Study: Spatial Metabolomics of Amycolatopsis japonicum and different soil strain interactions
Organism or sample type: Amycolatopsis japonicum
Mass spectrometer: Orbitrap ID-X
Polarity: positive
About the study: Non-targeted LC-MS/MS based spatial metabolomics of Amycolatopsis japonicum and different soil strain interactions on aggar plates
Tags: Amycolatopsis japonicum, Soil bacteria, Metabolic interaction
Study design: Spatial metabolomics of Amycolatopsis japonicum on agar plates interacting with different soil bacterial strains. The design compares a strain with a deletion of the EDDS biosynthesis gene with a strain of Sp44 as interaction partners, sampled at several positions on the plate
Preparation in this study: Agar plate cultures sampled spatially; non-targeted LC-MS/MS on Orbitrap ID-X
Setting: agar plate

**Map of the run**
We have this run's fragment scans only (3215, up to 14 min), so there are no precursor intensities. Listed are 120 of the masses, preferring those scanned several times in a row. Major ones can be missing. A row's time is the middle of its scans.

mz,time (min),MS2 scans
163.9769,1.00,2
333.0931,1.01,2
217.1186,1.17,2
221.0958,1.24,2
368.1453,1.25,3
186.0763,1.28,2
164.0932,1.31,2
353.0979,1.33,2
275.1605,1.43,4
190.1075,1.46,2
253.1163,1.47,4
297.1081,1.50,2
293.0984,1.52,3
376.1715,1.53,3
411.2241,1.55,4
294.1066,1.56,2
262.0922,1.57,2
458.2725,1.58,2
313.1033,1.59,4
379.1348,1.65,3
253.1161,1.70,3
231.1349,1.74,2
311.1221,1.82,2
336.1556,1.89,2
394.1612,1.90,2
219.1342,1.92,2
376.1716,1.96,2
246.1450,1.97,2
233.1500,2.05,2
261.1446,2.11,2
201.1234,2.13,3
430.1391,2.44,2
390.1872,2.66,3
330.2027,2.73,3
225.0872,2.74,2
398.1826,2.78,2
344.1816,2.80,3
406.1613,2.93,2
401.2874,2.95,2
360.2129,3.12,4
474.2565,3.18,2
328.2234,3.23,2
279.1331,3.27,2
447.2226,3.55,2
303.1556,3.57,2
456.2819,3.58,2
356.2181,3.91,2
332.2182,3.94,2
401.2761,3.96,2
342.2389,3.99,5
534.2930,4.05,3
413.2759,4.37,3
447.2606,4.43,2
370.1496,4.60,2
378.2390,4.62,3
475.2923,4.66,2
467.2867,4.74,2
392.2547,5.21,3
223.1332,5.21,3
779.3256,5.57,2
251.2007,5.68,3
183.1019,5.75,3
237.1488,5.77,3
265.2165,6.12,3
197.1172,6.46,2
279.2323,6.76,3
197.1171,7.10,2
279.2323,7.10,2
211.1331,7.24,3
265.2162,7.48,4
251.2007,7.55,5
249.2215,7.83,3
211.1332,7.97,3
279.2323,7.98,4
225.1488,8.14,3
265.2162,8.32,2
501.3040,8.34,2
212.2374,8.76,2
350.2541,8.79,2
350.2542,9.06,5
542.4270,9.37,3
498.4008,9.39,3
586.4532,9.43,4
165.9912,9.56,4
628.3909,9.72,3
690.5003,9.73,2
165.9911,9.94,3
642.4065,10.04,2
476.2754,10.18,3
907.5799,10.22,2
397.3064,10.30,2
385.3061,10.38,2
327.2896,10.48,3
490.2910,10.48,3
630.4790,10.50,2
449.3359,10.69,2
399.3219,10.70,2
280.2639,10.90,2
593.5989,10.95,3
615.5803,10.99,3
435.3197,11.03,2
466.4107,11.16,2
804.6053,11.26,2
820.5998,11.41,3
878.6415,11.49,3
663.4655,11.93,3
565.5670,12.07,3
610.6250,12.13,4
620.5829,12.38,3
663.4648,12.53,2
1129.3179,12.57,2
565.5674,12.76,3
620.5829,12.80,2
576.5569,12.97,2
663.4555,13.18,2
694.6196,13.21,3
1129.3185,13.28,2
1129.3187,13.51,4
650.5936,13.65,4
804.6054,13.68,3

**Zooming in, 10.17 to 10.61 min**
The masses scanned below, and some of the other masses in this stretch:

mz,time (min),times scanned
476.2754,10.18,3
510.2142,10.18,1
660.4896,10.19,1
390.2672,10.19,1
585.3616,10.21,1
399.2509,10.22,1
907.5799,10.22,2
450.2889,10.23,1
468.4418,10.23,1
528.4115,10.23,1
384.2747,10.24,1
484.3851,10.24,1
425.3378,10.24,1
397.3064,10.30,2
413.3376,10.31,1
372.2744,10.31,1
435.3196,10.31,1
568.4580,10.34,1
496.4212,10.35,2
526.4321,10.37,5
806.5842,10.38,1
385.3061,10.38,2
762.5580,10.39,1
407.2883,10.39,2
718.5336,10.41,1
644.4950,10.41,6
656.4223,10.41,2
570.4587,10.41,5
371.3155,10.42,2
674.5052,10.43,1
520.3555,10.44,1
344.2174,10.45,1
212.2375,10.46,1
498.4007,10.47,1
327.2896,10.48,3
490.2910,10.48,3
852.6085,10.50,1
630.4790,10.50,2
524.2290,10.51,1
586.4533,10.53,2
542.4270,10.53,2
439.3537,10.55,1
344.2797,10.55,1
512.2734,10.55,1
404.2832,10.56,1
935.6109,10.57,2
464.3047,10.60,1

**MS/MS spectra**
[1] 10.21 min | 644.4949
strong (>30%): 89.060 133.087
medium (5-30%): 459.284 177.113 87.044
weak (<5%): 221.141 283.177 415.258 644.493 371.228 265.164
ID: C32H70NO11+; most likely C32H66O11 as [M+NH4]+. No structure assigned. Confidence 0.90.
Ranked candidates for C32H66O11 [M+NH4]+: CCCCCCCCCCCCOCCOCCOCCOCCOCCOCCOCCOCCOCCOCCO 37% | CC(C)CC(C)CC(CC(C)C)OCCOCCOCCOCCOCCOCCOCCOCCOCCOCCO 6% | CCCCCCCCCCC(C)OCCOCCOCCOCCOCCOCCOCCOCCOCCOCCO (in silico) 4% | other 53%
Peaks: 87.044: C4H7O2+ | 89.060: C4H9O2+ | 133.087: C6H13O3+ | 644.493: C32H70NO11+ (precursor)

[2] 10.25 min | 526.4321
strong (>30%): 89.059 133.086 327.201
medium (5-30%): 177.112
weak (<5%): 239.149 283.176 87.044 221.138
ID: C27H60NO8+; most likely C27H56O8 as [M+NH4]+. No structure assigned. Confidence 0.99. Likely class: Organooxygen compounds.
Ranked candidates for C27H56O8 [M+NH4]+: CCCCCCCCCCCCCOCCOCCOCCOCCOCCOCCOCCO 19% | CCCCCCCCCCCC(C)OCCOCCOCCOCCOCCOCCOCCO (in silico) 10% | other 71%
Peaks: 239.149: C10H23O6+ | 283.176: C12H27O7+ | 327.201: C14H31O8+

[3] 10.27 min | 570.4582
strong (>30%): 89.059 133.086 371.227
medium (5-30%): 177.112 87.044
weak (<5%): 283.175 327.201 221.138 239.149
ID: C29H64NO9+; most likely C29H60O9 as [M+NH4]+. No structure assigned. Confidence 0.96.
Ranked candidates for C29H60O9 [M+NH4]+: CCCCCCCCCCCC(C)OCCOCCOCCOCCOCCOCCOCCOCCO 26% | CCCCCCCCCCCCCOCCOCCOCCOCCOCCOCCOCCOCCO 14% | CCCCCCCCCCC(CC)OCCOCCOCCOCCOCCOCCOCCOCCO (in silico) 4% | CCCCCCC(CCCCCC)OCCOCCOCCOCCOCCOCCOCCOCCO (in silico) 3% | other 53%
Peaks: 87.044: C4H7O2+ | 89.059: C4H9O2+ | 133.086: C6H13O3+ | 177.112: C8H17O4+ | 283.175: C12H27O7+ | 371.227: C16H35O9+

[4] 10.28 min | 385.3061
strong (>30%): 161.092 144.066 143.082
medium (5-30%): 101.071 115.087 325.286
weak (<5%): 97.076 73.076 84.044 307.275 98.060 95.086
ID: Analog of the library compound (CCCCCCCCCCCCCCC(=O)NC(CCC(N)=O)C(=O)O); mass difference +14.0157, +CH2. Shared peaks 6, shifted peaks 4. That gives C21H40N2O4 ([M+H]+). Treat the relationship as a lead only.
Peaks: 84.044: C4H6NO+ | 95.086: C7H11+ | 97.076: C5H9N2+ | 98.060: C5H8NO+ | 101.071: C4H9N2O+ | 115.087: C5H11N2O+ | 143.082: C6H11N2O2+ | 144.066: C6H10NO3+ | 161.092: C6H13N2O3+

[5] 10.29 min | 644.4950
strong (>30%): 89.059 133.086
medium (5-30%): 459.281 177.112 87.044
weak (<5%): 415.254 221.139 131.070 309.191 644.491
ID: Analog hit: Polidocanol | CCCCCCCCCCCCOCCOCCOCCOCCOCCOCCOCCOCCOCCO | [M+NH4]+ | delta +44.0262 | +C2H4O. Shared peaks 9, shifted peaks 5. So [M+NH4]+ of C32H66O11. Treat the relationship as a lead only.
Peaks: 87.044: C4H7O2+ | 89.059: C4H9O2+ | 131.070: C6H11O3+ | 133.086: C6H13O3+ | 177.112: C8H17O4+ | 309.191: C14H29O7+ | 415.254: C18H39O10+ | 459.281: C20H43O11+ | 644.491: C32H70NO11+ (precursor)

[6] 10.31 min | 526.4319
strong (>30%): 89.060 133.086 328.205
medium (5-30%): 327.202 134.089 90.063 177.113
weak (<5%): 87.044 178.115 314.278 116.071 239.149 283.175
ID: C27H60NO8+; most likely C27H56O8 as [M+NH4]+. No structure assigned. Confidence 0.92.
Ranked candidates for C27H56O8 [M+NH4]+: CCCCCCCCCCCCCOCCOCCOCCOCCOCCOCCOCCO 18% | CCCCCCCCCCCC(C)OCCOCCOCCOCCOCCOCCOCCO (in silico) 6% | other 76%
Peaks: 327.202: C14H31O8+

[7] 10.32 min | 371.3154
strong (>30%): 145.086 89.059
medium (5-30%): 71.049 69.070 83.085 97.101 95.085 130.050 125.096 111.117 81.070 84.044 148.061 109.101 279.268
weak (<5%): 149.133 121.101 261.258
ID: C22H43O4+; most likely C22H42O4 as [M+H]+. No structure assigned. Confidence 0.95.
Peaks: 69.070: C5H9+ | 71.049: C4H7O+ | 81.070: C6H9+ | 83.085: C6H11+ | 95.085: C7H11+ | 97.101: C7H13+ | 109.101: C8H13+ | 111.117: C8H15+ | 121.101: C9H13+ | 125.096: C8H13O+ | 145.086: C7H13O3+ | 149.133: C11H17+ | 261.258: C19H33+ | 279.268: C19H35O+ (C3H8O3 lost)

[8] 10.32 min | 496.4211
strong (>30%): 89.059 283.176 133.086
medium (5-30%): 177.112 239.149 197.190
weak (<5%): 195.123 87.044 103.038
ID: C26H58NO7+; most likely C26H54O7 as [M+NH4]+. No structure assigned. Confidence 0.92. Likely class: Organooxygen compounds.
Peaks: 195.123: C8H19O5+ | 197.190: C13H25O+ | 239.149: C10H23O6+ | 283.176: C12H27O7+

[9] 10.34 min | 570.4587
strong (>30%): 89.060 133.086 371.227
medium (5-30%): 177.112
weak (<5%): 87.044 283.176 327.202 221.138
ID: C29H64NO9+; most likely C29H60O9 as [M+NH4]+. No structure assigned. Confidence 0.96. Likely class: Organooxygen compounds.
Ranked candidates for C29H60O9 [M+NH4]+: CCCCCCCCCCCC(C)OCCOCCOCCOCCOCCOCCOCCOCCO 26% | CCCCCCCCCCCCCOCCOCCOCCOCCOCCOCCOCCOCCO 14% | CCCCCCCCCCC(CC)OCCOCCOCCOCCOCCOCCOCCOCCO (in silico) 4% | CCCCCCC(CCCCCC)OCCOCCOCCOCCOCCOCCOCCOCCO (in silico) 3% | other 53%
Peaks: 87.044: C4H7O2+ | 89.060: C4H9O2+ | 133.086: C6H13O3+ | 177.112: C8H17O4+ | 283.176: C12H27O7+ | 371.227: C16H35O9+

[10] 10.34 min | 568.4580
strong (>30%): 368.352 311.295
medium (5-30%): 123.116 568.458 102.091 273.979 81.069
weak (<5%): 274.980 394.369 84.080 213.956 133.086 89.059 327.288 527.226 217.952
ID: C33H62NO6+; most likely C33H61NO6 as [M+H]+. No structure assigned. Confidence 0.96.
Ranked candidates for C33H61NO6 [M+H]+: CCCCCCCCCCCCCCCCCC(=O)OCCN1C(C)(C)CC(OC(=O)CCC(=O)O)CC1(C)C (in silico) 22% | other 78%
Peaks: 81.069: C6H9+ | 84.080: C5H10N+ | 102.091: C5H12NO+ | 123.116: C9H15+ | 311.295: C20H39O2+ | 368.352: C23H46NO2+ | 394.369: C25H48NO2+ | 568.458: C33H62NO6+ (precursor)

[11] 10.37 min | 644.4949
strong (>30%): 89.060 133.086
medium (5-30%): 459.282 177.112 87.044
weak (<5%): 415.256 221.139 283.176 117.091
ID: C32H70NO11+; most likely C32H66O11 as [M+NH4]+. No structure assigned. Confidence 0.90.
Ranked candidates for C32H66O11 [M+NH4]+: CCCCCCCCCCCCOCCOCCOCCOCCOCCOCCOCCOCCOCCOCCO 37% | CC(C)CC(C)CC(CC(C)C)OCCOCCOCCOCCOCCOCCOCCOCCOCCOCCO 6% | CCCCCCCCCCC(C)OCCOCCOCCOCCOCCOCCOCCOCCOCCOCCO (in silico) 4% | other 53%
Peaks: 87.044: C4H7O2+ | 89.060: C4H9O2+ | 133.086: C6H13O3+ | 177.112: C8H17O4+

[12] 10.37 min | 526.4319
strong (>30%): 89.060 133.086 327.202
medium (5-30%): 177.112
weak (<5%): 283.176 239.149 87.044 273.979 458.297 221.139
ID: C27H60NO8+; most likely C27H56O8 as [M+NH4]+. No structure assigned. Confidence 0.99.
Ranked candidates for C27H56O8 [M+NH4]+: CCCCCCCCCCCCCOCCOCCOCCOCCOCCOCCOCCO 19% | CCCCCCCCCCCC(C)OCCOCCOCCOCCOCCOCCOCCO (in silico) 10% | other 71%
Peaks: 239.149: C10H23O6+ | 283.176: C12H27O7+ | 327.202: C14H31O8+

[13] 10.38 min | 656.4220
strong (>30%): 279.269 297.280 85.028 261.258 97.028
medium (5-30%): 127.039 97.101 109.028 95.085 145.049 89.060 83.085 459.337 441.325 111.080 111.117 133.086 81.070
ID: C31H62NO13+; most likely C31H58O13 as [M+NH4]+. No structure assigned. Confidence 0.99.
Peaks: 81.070: C6H9+ | 83.085: C6H11+ | 85.028: C4H5O2+ | 89.060: C4H9O2+ | 95.085: C7H11+ | 97.028: C5H5O2+ | 97.101: C7H13+ | 109.028: C6H5O2+ | 111.080: C7H11O+ | 111.117: C8H15+ | 127.039: C6H7O3+ | 133.086: C6H13O3+ | 145.049: C6H9O4+ | 261.258: C19H33+ | 279.269: C19H35O+ | 297.280: C19H37O2+

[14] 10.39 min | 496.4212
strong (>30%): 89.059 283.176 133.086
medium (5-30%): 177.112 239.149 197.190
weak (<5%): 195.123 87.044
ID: C26H58NO7+; most likely C26H54O7 as [M+NH4]+. No structure assigned. Confidence 0.92.
Peaks: 195.123: C8H19O5+ | 197.190: C13H25O+ | 239.149: C10H23O6+ | 283.176: C12H27O7+

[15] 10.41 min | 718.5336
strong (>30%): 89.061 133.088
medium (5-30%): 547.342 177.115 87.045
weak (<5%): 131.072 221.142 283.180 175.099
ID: Ion formula probably C35H76NO13+.

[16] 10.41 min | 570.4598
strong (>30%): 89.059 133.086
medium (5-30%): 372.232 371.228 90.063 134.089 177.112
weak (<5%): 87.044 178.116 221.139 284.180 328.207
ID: C29H64NO9+; most likely C29H60O9 as [M+NH4]+. No structure assigned. Confidence 0.96.
Ranked candidates for C29H60O9 [M+NH4]+: CCCCCCCCCCCC(C)OCCOCCOCCOCCOCCOCCOCCOCCO 26% | CCCCCCCCCCCCCOCCOCCOCCOCCOCCOCCOCCOCCO 14% | CCCCCCCCCCC(CC)OCCOCCOCCOCCOCCOCCOCCOCCO (in silico) 4% | CCCCCCC(CCCCCC)OCCOCCOCCOCCOCCOCCOCCOCCO (in silico) 3% | other 53%
Peaks: 87.044: C4H7O2+ | 89.059: C4H9O2+ | 133.086: C6H13O3+ | 177.112: C8H17O4+ | 371.228: C16H35O9+

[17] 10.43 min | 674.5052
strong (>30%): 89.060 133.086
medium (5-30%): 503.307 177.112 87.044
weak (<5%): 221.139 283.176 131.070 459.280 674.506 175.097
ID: C33H72NO12+; most likely C33H68O12 as [M+NH4]+. No structure assigned. Confidence 0.95. Likely class: Organooxygen compounds.
Ranked candidates for C33H68O12 [M+NH4]+: CCCCCCCCCCCOCCOCCOCCOCCOCCOCCOCCOCCOCCOCCOCCO 26% | CCCCCCCCCC(C)OCCOCCOCCOCCOCCOCCOCCOCCOCCOCCOCCO (in silico) 4% | other 70%
Peaks: 87.044: C4H7O2+ | 89.060: C4H9O2+ | 133.086: C6H13O3+ | 177.112: C8H17O4+ | 503.307: C22H47O12+ | 674.506: C33H72NO12+ (precursor)

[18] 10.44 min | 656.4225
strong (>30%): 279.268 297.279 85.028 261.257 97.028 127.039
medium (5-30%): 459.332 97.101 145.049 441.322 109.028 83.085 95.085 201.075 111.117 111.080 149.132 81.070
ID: C31H62NO13+; most likely C31H58O13 as [M+NH4]+. No structure assigned. Confidence 0.99.
Peaks: 81.070: C6H9+ | 83.085: C6H11+ | 85.028: C4H5O2+ | 95.085: C7H11+ | 97.028: C5H5O2+ | 97.101: C7H13+ | 109.028: C6H5O2+ | 111.080: C7H11O+ | 111.117: C8H15+ | 127.039: C6H7O3+ | 145.049: C6H9O4+ | 149.132: C11H17+ | 201.075: C9H13O5+ | 261.257: C19H33+ | 279.268: C19H35O+ | 297.279: C19H37O2+ | 459.332: C25H47O7+

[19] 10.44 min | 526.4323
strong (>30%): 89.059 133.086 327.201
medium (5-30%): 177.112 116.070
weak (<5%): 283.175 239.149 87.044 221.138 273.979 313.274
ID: C27H60NO8+; most likely C27H56O8 as [M+NH4]+. No structure assigned. Confidence 0.99.
Ranked candidates for C27H56O8 [M+NH4]+: CCCCCCCCCCCCCOCCOCCOCCOCCOCCOCCOCCO 19% | CCCCCCCCCCCC(C)OCCOCCOCCOCCOCCOCCOCCO (in silico) 10% | other 71%
Peaks: 239.149: C10H23O6+ | 283.175: C12H27O7+ | 327.201: C14H31O8+

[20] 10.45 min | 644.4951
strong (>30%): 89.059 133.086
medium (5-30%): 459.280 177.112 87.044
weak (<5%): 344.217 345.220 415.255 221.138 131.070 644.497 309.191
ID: C32H70NO11+; most likely C32H66O11 as [M+NH4]+. No structure assigned. Confidence 0.90. Likely class: Organooxygen compounds.
Ranked candidates for C32H66O11 [M+NH4]+: CCCCCCCCCCCCOCCOCCOCCOCCOCCOCCOCCOCCOCCOCCO 37% | CC(C)CC(C)CC(CC(C)C)OCCOCCOCCOCCOCCOCCOCCOCCOCCOCCO 6% | CCCCCCCCCCC(C)OCCOCCOCCOCCOCCOCCOCCOCCOCCOCCO (in silico) 4% | other 53%
Peaks: 87.044: C4H7O2+ | 89.059: C4H9O2+ | 133.086: C6H13O3+ | 177.112: C8H17O4+ | 459.280: C20H43O11+ | 644.497: C32H70NO11+ (precursor)

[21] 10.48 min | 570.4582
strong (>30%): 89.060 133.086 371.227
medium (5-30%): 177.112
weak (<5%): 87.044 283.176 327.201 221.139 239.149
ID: C29H64NO9+; most likely C29H60O9 as [M+NH4]+. No structure assigned. Confidence 0.96. Likely class: Organooxygen compounds.
Ranked candidates for C29H60O9 [M+NH4]+: CCCCCCCCCCCC(C)OCCOCCOCCOCCOCCOCCOCCOCCO 26% | CCCCCCCCCCCCCOCCOCCOCCOCCOCCOCCOCCOCCO 14% | CCCCCCCCCCC(CC)OCCOCCOCCOCCOCCOCCOCCOCCO (in silico) 4% | CCCCCCC(CCCCCC)OCCOCCOCCOCCOCCOCCOCCOCCO (in silico) 3% | other 53%
Peaks: 87.044: C4H7O2+ | 89.060: C4H9O2+ | 133.086: C6H13O3+ | 177.112: C8H17O4+ | 283.176: C12H27O7+ | 327.201: C14H31O8+ | 371.227: C16H35O9+

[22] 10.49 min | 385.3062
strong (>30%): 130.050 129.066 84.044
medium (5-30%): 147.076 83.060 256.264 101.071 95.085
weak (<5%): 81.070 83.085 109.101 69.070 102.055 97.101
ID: Neutral formula C21H40N2O4 ([M+H]+); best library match Gln-C16:0, SMILES CCCCCCCCCCCCCCCC(=O)NC(CCC(N)=O)C(=O)O. The spectrum does not place double bonds or branches.
Peaks: 81.070: C6H9+ | 83.060: C4H7N2+ | 83.085: C6H11+ | 84.044: C4H6NO+ | 95.085: C7H11+ | 97.101: C7H13+ | 101.071: C4H9N2O+ | 102.055: C4H8NO2+ | 109.101: C8H13+ | 129.066: C5H9N2O2+ | 130.050: C5H8NO3+ | 147.076: C5H11N2O3+ | 256.264: C16H34NO+

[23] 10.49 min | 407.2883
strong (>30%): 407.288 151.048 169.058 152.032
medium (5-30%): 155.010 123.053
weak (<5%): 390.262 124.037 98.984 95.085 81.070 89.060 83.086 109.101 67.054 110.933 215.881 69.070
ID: Appears at about the same time as scan 22, and together they fit one molecule, C21H40N2O4, as [M+H]+ there and [M+Na]+ here. Tentative: Gln-C16:0 (C21H40N2O4, [M+Na]+), CCCCCCCCCCCCCCCC(=O)NC(CCC(N)=O)C(=O)O, or a close isomer. Chain, branch and double-bond positions are not determined.
Peaks: 123.053: C4H8N2NaO+ | 124.037: C4H7NNaO2+ | 151.048: C5H8N2NaO2+ | 152.032: C5H7NNaO3+ | 169.058: C5H10N2NaO3+ | 407.288: C21H40N2NaO4+ (precursor)

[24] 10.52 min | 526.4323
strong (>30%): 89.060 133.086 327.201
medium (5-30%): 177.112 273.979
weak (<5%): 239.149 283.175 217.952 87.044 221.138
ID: C27H60NO8+; most likely C27H56O8 as [M+NH4]+. No structure assigned. Confidence 0.99.
Ranked candidates for C27H56O8 [M+NH4]+: CCCCCCCCCCCCCOCCOCCOCCOCCOCCOCCOCCO 19% | CCCCCCCCCCCC(C)OCCOCCOCCOCCOCCOCCOCCO (in silico) 10% | other 71%
Peaks: 239.149: C10H23O6+ | 283.175: C12H27O7+ | 327.201: C14H31O8+

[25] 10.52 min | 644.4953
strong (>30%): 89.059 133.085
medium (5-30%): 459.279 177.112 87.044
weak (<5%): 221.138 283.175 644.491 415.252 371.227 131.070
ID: Level 3: related to the [M+NH4]+ ion of Polidocanol, CCCCCCCCCCCCOCCOCCOCCOCCOCCOCCOCCOCCOCCO, with +C2H4O (+44.0262 Da). (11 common, 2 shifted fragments) So [M+NH4]+ of C32H66O11. Treat the relationship as a lead only.
Peaks: 87.044: C4H7O2+ | 89.059: C4H9O2+ | 131.070: C6H11O3+ | 133.085: C6H13O3+ | 177.112: C8H17O4+ | 221.138: C10H21O5+ | 283.175: C12H27O7+ | 371.227: C16H35O9+ | 415.252: C18H39O10+ | 459.279: C20H43O11+ | 644.491: C32H70NO11+ (precursor)

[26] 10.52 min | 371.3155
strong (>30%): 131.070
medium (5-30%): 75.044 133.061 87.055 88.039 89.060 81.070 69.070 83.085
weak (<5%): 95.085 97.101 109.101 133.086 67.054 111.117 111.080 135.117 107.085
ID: The ion is C22H43O4+. Confidence 0.90.
Peaks: 69.070: C5H9+ | 75.044: C3H7O2+ | 81.070: C6H9+ | 83.085: C6H11+ | 95.085: C7H11+ | 97.101: C7H13+ | 131.070: C6H11O3+

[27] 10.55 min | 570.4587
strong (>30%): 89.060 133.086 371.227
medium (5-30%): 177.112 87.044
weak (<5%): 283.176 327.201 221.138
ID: C29H64NO9+; most likely C29H60O9 as [M+NH4]+. No structure assigned. Confidence 0.96.
Ranked candidates for C29H60O9 [M+NH4]+: CCCCCCCCCCCC(C)OCCOCCOCCOCCOCCOCCOCCOCCO 26% | CCCCCCCCCCCCCOCCOCCOCCOCCOCCOCCOCCOCCO 14% | CCCCCCCCCCC(CC)OCCOCCOCCOCCOCCOCCOCCOCCO (in silico) 4% | CCCCCCC(CCCCCC)OCCOCCOCCOCCOCCOCCOCCOCCO (in silico) 3% | other 53%
Peaks: 87.044: C4H7O2+ | 89.060: C4H9O2+ | 133.086: C6H13O3+ | 177.112: C8H17O4+ | 283.176: C12H27O7+ | 371.227: C16H35O9+

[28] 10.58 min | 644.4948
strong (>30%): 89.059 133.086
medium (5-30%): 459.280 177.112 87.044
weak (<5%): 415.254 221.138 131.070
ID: C32H70NO11+; most likely C32H66O11 as [M+NH4]+. No structure assigned. Confidence 0.90. Likely class: Organooxygen compounds.
Ranked candidates for C32H66O11 [M+NH4]+: CCCCCCCCCCCCOCCOCCOCCOCCOCCOCCOCCOCCOCCOCCO 37% | CC(C)CC(C)CC(CC(C)C)OCCOCCOCCOCCOCCOCCOCCOCCOCCOCCO 6% | CCCCCCCCCCC(C)OCCOCCOCCOCCOCCOCCOCCOCCOCCOCCO (in silico) 4% | other 53%
Peaks: 87.044: C4H7O2+ | 89.059: C4H9O2+ | 133.086: C6H13O3+ | 177.112: C8H17O4+ | 459.280: C20H43O11+

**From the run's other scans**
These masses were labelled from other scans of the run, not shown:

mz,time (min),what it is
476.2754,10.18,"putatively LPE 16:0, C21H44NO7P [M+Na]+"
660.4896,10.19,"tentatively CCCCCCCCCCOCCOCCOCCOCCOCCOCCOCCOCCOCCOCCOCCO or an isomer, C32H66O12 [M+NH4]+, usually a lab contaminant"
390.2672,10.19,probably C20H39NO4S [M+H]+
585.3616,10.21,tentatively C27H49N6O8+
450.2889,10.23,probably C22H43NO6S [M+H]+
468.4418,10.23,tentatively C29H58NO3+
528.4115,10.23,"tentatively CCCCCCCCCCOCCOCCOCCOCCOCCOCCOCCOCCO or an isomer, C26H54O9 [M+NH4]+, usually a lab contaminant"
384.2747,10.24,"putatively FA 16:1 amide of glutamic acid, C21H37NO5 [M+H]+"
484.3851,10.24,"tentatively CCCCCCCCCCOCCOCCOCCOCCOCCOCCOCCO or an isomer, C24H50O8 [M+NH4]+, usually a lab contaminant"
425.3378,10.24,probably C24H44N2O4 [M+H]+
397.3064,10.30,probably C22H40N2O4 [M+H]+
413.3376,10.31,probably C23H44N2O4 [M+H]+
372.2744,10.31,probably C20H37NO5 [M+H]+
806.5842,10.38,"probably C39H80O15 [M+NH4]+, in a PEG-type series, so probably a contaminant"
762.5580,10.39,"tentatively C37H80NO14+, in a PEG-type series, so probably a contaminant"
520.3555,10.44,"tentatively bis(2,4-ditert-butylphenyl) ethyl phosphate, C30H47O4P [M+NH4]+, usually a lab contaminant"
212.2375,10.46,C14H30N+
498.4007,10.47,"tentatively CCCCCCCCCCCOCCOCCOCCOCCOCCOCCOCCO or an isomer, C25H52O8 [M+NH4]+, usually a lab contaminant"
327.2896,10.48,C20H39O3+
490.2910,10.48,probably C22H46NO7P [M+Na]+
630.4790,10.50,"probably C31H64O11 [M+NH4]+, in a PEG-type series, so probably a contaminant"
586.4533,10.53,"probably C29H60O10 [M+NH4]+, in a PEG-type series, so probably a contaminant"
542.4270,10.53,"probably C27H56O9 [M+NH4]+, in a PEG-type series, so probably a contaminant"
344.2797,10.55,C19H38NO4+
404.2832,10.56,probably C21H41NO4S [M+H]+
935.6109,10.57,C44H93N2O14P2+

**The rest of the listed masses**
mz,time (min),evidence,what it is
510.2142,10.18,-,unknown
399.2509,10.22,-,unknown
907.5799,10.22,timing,probably [2M+H]+ of the molecule that gives 476.2754 (putatively LPE 16:0)
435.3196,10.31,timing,probably [M+Na]+ of the molecule that gives 413.3376 (C23H44N2O4)
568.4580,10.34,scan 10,probably C33H61NO6 [M+H]+
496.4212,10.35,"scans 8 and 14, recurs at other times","probably C26H54O7 [M+NH4]+ (perhaps background, or a peak's tail)"
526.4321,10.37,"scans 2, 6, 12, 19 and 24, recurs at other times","probably C27H56O8 [M+NH4]+ (perhaps background, or a peak's tail)"
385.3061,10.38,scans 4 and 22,"putatively Gln-C16:0 or an isomer, C21H40N2O4 [M+H]+"
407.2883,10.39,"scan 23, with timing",probably [M+Na]+ of the molecule that gives 385.3061 (putatively Gln-C16:0 or an isomer)
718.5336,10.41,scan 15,"tentatively C35H76NO13+, in a PEG-type series, so probably a contaminant"
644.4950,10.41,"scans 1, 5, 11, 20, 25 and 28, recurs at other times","probably C32H66O11 [M+NH4]+ (perhaps background, or a peak's tail)"
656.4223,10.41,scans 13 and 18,probably C31H58O13 [M+NH4]+
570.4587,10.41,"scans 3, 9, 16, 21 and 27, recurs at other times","probably C29H60O9 [M+NH4]+ (perhaps background, or a peak's tail)"
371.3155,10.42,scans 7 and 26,probably C22H42O4 [M+H]+
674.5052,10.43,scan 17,"probably C33H68O12 [M+NH4]+, in a PEG-type series, so probably a contaminant"
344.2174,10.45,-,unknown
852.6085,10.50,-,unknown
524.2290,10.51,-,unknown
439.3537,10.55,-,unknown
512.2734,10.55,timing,probably [M+2Na-H]+ of the molecule that gives 490.2910 (C22H46NO7P)
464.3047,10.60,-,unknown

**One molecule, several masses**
- At 10.18 min, 2 masses probably come from one molecule, putatively LPE 16:0 (C21H44NO7P): 476.2754 [M+Na]+ and 907.5799 [2M+H]+.
- At 10.31 min, 2 masses probably come from one molecule, C23H44N2O4: 413.3376 [M+H]+ and 435.3196 [M+Na]+.
- At 10.38 min, 2 masses probably come from one molecule, putatively Gln-C16:0 or an isomer (C21H40N2O4): 385.3061 [M+H]+ and 407.2883 [M+Na]+.
- At 10.48 min, 2 masses probably come from one molecule, C22H46NO7P: 490.2910 [M+Na]+ and 512.2734 [M+2Na-H]+.